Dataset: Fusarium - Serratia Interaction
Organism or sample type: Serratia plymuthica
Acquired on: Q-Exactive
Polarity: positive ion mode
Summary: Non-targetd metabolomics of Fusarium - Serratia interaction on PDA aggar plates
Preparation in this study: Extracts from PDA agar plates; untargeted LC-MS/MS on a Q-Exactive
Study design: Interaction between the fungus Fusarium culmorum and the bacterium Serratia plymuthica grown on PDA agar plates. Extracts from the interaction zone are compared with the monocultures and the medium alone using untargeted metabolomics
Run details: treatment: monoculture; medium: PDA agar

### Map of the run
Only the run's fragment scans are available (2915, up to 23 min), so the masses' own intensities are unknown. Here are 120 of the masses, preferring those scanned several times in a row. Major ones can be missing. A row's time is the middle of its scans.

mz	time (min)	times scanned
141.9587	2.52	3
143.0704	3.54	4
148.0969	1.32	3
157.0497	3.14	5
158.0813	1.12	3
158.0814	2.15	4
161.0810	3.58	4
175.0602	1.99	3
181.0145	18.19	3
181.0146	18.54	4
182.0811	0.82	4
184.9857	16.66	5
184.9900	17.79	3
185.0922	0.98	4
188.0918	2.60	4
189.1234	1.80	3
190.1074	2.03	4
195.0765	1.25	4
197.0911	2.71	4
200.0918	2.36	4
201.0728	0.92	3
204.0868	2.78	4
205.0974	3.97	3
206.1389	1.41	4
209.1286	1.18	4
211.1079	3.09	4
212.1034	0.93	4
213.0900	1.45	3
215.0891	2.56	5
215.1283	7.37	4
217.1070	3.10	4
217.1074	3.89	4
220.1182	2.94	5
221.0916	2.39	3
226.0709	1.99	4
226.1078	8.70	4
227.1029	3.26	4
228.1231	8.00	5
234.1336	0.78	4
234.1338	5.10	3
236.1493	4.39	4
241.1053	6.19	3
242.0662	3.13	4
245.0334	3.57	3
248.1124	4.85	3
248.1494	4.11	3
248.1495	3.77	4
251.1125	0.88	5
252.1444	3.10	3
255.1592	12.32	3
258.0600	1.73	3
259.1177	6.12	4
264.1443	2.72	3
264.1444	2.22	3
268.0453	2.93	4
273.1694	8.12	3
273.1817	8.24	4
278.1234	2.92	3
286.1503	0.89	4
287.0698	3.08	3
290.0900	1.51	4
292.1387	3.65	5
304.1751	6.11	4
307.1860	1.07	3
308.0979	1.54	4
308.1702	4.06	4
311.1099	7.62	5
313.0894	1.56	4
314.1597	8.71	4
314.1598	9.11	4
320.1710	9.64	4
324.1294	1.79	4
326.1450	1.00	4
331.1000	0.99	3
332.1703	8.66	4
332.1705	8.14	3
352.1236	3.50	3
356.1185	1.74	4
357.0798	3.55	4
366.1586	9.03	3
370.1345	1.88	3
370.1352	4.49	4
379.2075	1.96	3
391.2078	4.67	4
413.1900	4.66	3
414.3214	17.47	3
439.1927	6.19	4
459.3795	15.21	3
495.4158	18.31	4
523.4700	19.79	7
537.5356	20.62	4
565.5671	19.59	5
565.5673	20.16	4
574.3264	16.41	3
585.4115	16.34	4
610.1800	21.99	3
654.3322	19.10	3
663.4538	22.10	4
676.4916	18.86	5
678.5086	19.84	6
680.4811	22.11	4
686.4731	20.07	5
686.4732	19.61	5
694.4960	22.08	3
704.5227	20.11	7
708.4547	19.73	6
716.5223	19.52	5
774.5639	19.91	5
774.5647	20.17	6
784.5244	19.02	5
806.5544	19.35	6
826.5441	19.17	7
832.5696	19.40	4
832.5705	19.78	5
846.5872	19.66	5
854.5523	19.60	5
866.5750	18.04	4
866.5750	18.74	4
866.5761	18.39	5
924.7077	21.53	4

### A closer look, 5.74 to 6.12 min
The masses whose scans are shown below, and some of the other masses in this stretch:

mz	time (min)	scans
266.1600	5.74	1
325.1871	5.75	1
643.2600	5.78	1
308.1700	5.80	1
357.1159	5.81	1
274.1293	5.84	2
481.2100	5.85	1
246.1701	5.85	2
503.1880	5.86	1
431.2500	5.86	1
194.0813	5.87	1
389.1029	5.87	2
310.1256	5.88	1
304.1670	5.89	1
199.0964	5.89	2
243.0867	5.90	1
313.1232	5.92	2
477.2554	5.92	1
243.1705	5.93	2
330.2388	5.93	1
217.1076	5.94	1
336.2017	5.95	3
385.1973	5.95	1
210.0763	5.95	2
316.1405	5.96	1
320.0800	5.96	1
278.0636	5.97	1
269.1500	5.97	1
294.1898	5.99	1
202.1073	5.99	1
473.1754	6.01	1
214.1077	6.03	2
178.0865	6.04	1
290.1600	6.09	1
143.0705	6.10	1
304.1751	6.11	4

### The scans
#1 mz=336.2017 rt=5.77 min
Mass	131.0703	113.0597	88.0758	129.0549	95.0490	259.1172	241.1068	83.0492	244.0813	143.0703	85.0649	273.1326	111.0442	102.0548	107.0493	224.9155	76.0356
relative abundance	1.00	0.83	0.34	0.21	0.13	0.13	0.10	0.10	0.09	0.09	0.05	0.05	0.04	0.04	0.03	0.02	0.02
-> Peaks explained: 131.0703 C6H11O3+, 129.0549 C6H9O3+, 113.0597 C6H9O2+, 95.0490 C6H7O+. Ion formula C15H30NO7+; adduct and structure open. Estimated probability 1.00.

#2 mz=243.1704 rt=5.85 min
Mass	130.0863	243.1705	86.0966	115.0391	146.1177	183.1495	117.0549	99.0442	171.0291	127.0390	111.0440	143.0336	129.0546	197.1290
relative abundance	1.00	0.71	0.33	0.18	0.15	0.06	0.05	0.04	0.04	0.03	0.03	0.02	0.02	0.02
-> Fragments: 130.0863 C6H12NO2+, 86.0966 C5H12N+. Likely formula C12H22N2O3 ([M+H]+, ion C12H23N2O3+). Estimated probability 0.91. Class: Carboxylic acids and derivatives.

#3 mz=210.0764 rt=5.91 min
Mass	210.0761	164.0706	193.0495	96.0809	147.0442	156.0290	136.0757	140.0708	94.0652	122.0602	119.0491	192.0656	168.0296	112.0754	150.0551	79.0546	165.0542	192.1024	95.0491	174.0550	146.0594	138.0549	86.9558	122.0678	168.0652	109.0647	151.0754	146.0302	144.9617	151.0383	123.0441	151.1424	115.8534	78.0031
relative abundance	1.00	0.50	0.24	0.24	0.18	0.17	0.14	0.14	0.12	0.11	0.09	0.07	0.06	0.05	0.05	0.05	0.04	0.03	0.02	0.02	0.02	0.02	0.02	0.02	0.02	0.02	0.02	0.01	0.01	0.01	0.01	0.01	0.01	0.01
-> Fragments: 193.0495 C10H9O4+, 164.0706 C9H10NO2+, 147.0442 C9H7O2+, 96.0809 C6H10N+. Ion formula C10H12NO4+; adduct and structure open. Estimated probability 1.00.

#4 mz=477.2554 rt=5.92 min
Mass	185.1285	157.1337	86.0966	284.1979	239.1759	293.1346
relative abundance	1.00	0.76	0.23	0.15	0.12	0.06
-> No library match. Formula candidates: C20H37N4O9+, score 0.22. By mass alone: 157.1337 C8H17N2O+, 86.0966 C5H12N+. Often a marker: 86.0966 (leucine or isoleucine immonium); isomers are possible.

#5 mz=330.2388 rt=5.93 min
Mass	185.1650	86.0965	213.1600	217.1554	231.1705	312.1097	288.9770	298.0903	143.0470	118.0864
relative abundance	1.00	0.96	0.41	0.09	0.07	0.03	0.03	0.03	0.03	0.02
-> Assigned product ions: 213.1600 C11H21N2O2+, 185.1650 C10H21N2O+, 86.0965 C5H12N+. [M+H]+ of C16H31N3O4; a weak lead is Ile-Val-Val, CCC(C)C(N)C(=O)NC(C(=O)NC(C(=O)O)C(C)C)C(C)C or something close to it. Estimated probability 0.52. Class: Polypeptides.
Chance of each structure for C16H31N3O4 [M+H]+:
Ile-Val-Val, CCC(C)C(N)C(=O)NC(C(=O)NC(C(=O)O)C(C)C)C(C)C 22%
Leu-Val-Val, CC(C)CC(N)C(=O)NC(C(=O)NC(C(=O)O)C(C)C)C(C)C 19%
Val-Leu-Val, CC(C)CC(NC(=O)C(N)C(C)C)C(=O)NC(C(=O)O)C(C)C 3%
something else 56%

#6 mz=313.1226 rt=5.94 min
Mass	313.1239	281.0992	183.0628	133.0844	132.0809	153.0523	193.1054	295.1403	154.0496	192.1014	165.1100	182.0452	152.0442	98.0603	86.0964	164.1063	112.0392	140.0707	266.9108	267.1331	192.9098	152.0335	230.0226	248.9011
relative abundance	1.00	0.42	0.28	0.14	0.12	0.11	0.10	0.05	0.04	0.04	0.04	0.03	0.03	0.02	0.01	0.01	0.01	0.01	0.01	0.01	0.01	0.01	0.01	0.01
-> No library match. No formula scored well. By mass alone: 132.0809 C9H10N+, 98.0603 C5H8NO+.

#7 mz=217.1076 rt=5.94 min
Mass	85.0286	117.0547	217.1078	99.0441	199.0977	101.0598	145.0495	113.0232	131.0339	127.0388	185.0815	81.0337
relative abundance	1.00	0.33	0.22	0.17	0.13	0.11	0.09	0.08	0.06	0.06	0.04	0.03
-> Peaks explained: 199.0977 C10H15O4+, 117.0547 C5H9O3+, 99.0441 C5H7O2+, 85.0286 C4H5O2+. Ion formula probably C10H17O5+. Estimated probability 0.58.

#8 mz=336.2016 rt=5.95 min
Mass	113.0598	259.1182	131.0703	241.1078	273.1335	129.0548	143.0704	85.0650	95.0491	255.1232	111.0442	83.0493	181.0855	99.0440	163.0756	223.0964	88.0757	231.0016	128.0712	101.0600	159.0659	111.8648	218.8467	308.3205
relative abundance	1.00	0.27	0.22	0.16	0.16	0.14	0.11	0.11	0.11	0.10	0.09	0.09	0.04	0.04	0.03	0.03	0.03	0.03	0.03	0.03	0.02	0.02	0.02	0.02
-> Peaks explained: 259.1182 C12H19O6+, 113.0598 C6H9O2+. Likely formula C15H26O7 ([M+NH4]+, ion C15H30NO7+). Estimated probability 0.98.

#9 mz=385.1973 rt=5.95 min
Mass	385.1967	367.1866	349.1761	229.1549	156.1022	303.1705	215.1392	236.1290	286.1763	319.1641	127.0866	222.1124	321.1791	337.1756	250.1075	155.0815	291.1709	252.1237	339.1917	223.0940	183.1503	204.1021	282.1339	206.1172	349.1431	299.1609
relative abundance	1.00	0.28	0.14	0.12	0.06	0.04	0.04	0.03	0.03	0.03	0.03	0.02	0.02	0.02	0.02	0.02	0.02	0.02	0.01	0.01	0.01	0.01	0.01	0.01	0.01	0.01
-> Assigned ions: 367.1866 C18H27N2O6+, 349.1761 C18H25N2O5+, 229.1549 C11H21N2O3+, 156.1022 C8H14NO2+. Ion formula probably C18H29N2O7+. Estimated probability 0.84.

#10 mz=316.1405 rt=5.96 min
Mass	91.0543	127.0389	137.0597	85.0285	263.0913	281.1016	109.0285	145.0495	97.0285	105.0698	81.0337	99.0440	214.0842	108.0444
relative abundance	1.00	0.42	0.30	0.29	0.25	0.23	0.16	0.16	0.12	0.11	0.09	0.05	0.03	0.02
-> Assigned ions: 137.0597 C8H9O2+, 127.0389 C6H7O3+, 91.0543 C7H7+, 85.0285 C4H5O2+. Likely formula C14H18O7 ([M+NH4]+, ion C14H22NO7+). Estimated probability 0.99. Class: Organooxygen compounds.
Chance of each structure for C14H18O7 [M+NH4]+:
O=C(Cc1ccccc1)OCC1OC(O)C(O)C(O)C1O (in silico) 14%
something else 86%

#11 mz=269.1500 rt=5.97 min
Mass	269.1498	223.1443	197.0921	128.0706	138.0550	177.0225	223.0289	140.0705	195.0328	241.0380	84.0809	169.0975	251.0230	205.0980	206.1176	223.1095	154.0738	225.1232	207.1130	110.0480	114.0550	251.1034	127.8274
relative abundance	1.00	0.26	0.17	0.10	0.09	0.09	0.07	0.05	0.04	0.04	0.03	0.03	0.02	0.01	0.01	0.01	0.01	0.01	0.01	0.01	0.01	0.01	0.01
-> Peaks explained: 223.1443 C12H19N2O2+, 197.0921 C9H13N2O3+, 140.0705 C7H10NO2+, 138.0550 C7H8NO2+, 128.0706 C6H10NO2+, 84.0809 C5H10N+. Likely formula C13H20N2O4 ([M+H]+, ion C13H21N2O4+). Estimated probability 0.72. Class: Carboxylic acids and derivatives.

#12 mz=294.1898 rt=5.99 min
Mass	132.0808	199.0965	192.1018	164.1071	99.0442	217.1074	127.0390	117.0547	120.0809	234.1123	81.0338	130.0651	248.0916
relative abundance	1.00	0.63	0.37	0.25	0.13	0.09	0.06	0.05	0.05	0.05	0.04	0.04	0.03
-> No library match. Formula candidates: C13H28NO6+, score 0.25. By mass alone: 164.1071 C10H14NO+, 132.0808 C9H10N+, 117.0547 C5H9O3+.

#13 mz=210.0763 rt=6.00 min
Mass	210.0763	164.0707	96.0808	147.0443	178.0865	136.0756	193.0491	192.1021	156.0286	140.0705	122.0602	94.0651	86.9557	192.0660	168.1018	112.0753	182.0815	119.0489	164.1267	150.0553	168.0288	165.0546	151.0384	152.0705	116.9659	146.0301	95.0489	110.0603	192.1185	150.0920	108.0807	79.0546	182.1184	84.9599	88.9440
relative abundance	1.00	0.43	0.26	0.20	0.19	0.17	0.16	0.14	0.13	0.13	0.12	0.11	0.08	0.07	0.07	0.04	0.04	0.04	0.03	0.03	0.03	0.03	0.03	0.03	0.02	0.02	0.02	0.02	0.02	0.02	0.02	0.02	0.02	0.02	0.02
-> Fragments: 164.0707 C9H10NO2+, 96.0808 C6H10N+. Ion formula C10H12NO4+; adduct and structure open. Estimated probability 1.00.

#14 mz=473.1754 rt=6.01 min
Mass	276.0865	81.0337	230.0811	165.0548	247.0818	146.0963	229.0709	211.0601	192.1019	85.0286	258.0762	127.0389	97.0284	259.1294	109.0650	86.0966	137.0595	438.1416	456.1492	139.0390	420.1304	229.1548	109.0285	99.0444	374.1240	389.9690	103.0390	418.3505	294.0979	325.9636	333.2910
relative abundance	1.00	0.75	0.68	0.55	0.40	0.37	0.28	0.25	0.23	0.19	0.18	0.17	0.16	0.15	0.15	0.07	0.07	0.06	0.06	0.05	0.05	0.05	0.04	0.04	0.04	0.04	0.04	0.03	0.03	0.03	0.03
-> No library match. Formula candidates: C20H29N2O11+, score 0.55. Assuming C20H29N2O11+: peaks explained: 276.0865 C14H14NO5+, 230.0811 C13H12NO3+, 165.0548 C9H9O3+, 81.0337 C5H5O+.

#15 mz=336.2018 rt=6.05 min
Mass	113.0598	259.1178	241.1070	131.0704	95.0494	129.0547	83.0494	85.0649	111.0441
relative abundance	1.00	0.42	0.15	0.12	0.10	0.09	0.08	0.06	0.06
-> Assigned product ions: 259.1178 C12H19O6+, 241.1070 C12H17O5+, 131.0704 C6H11O3+, 113.0598 C6H9O2+. Likely formula C15H26O7 ([M+NH4]+, ion C15H30NO7+). Estimated probability 0.99.

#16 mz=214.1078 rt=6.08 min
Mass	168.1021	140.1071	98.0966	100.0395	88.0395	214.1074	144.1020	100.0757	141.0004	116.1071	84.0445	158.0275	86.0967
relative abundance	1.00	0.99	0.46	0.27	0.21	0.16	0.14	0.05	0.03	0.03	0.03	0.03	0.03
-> Fragment formulas: 168.1021 C9H14NO2+, 140.1071 C8H14NO+, 100.0395 C4H6NO2+, 98.0966 C6H12N+. Likely formula C10H15NO4 ([M+H]+, ion C10H16NO4+). Estimated probability 0.86.
Chance of each structure for C10H15NO4 [M+H]+:
2-(2,4-dioxopyrrolidin-1-yl)-4-methylpentanoic acid, CC(C)CC(C(=O)O)N1CC(=O)CC1=O 34%
2-(2,5-dihydroxypyrrol-1-yl)-4-methylpentanoic acid, CC(C)CC(C(=O)O)n1c(O)ccc1O 6%
something else 60%

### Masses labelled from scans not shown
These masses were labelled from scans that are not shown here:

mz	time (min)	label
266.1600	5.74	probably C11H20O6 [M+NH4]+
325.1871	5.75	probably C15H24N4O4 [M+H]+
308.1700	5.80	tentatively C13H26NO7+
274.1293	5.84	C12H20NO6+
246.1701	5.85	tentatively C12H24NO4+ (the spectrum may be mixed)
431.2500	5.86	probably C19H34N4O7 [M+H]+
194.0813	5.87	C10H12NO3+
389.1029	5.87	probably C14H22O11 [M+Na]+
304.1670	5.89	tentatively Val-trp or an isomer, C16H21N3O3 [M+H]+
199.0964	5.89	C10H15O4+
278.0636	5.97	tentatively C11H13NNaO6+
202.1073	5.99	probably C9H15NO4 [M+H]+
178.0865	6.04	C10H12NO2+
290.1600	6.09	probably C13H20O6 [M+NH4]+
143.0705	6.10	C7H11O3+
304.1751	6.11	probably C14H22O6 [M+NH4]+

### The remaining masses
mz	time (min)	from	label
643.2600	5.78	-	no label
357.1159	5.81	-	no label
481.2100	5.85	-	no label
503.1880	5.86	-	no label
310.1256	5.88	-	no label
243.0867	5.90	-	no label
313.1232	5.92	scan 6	no label
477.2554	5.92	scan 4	no label
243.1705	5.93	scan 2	probably C12H22N2O3 [M+H]+
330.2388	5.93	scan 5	tentatively Ile-Val-Val or an isomer, C16H31N3O4 [M+H]+
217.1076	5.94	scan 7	tentatively C10H17O5+
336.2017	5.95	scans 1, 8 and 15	probably C15H26O7 [M+NH4]+
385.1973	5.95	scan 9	tentatively C18H29N2O7+
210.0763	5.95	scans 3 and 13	C10H12NO4+
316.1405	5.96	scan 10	probably C14H18O7 [M+NH4]+
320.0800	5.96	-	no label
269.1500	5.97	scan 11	probably C13H20N2O4 [M+H]+
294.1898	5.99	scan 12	no label
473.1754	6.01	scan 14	no label
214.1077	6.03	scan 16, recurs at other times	probably C10H15NO4 [M+H]+ (perhaps background, or a peak's tail)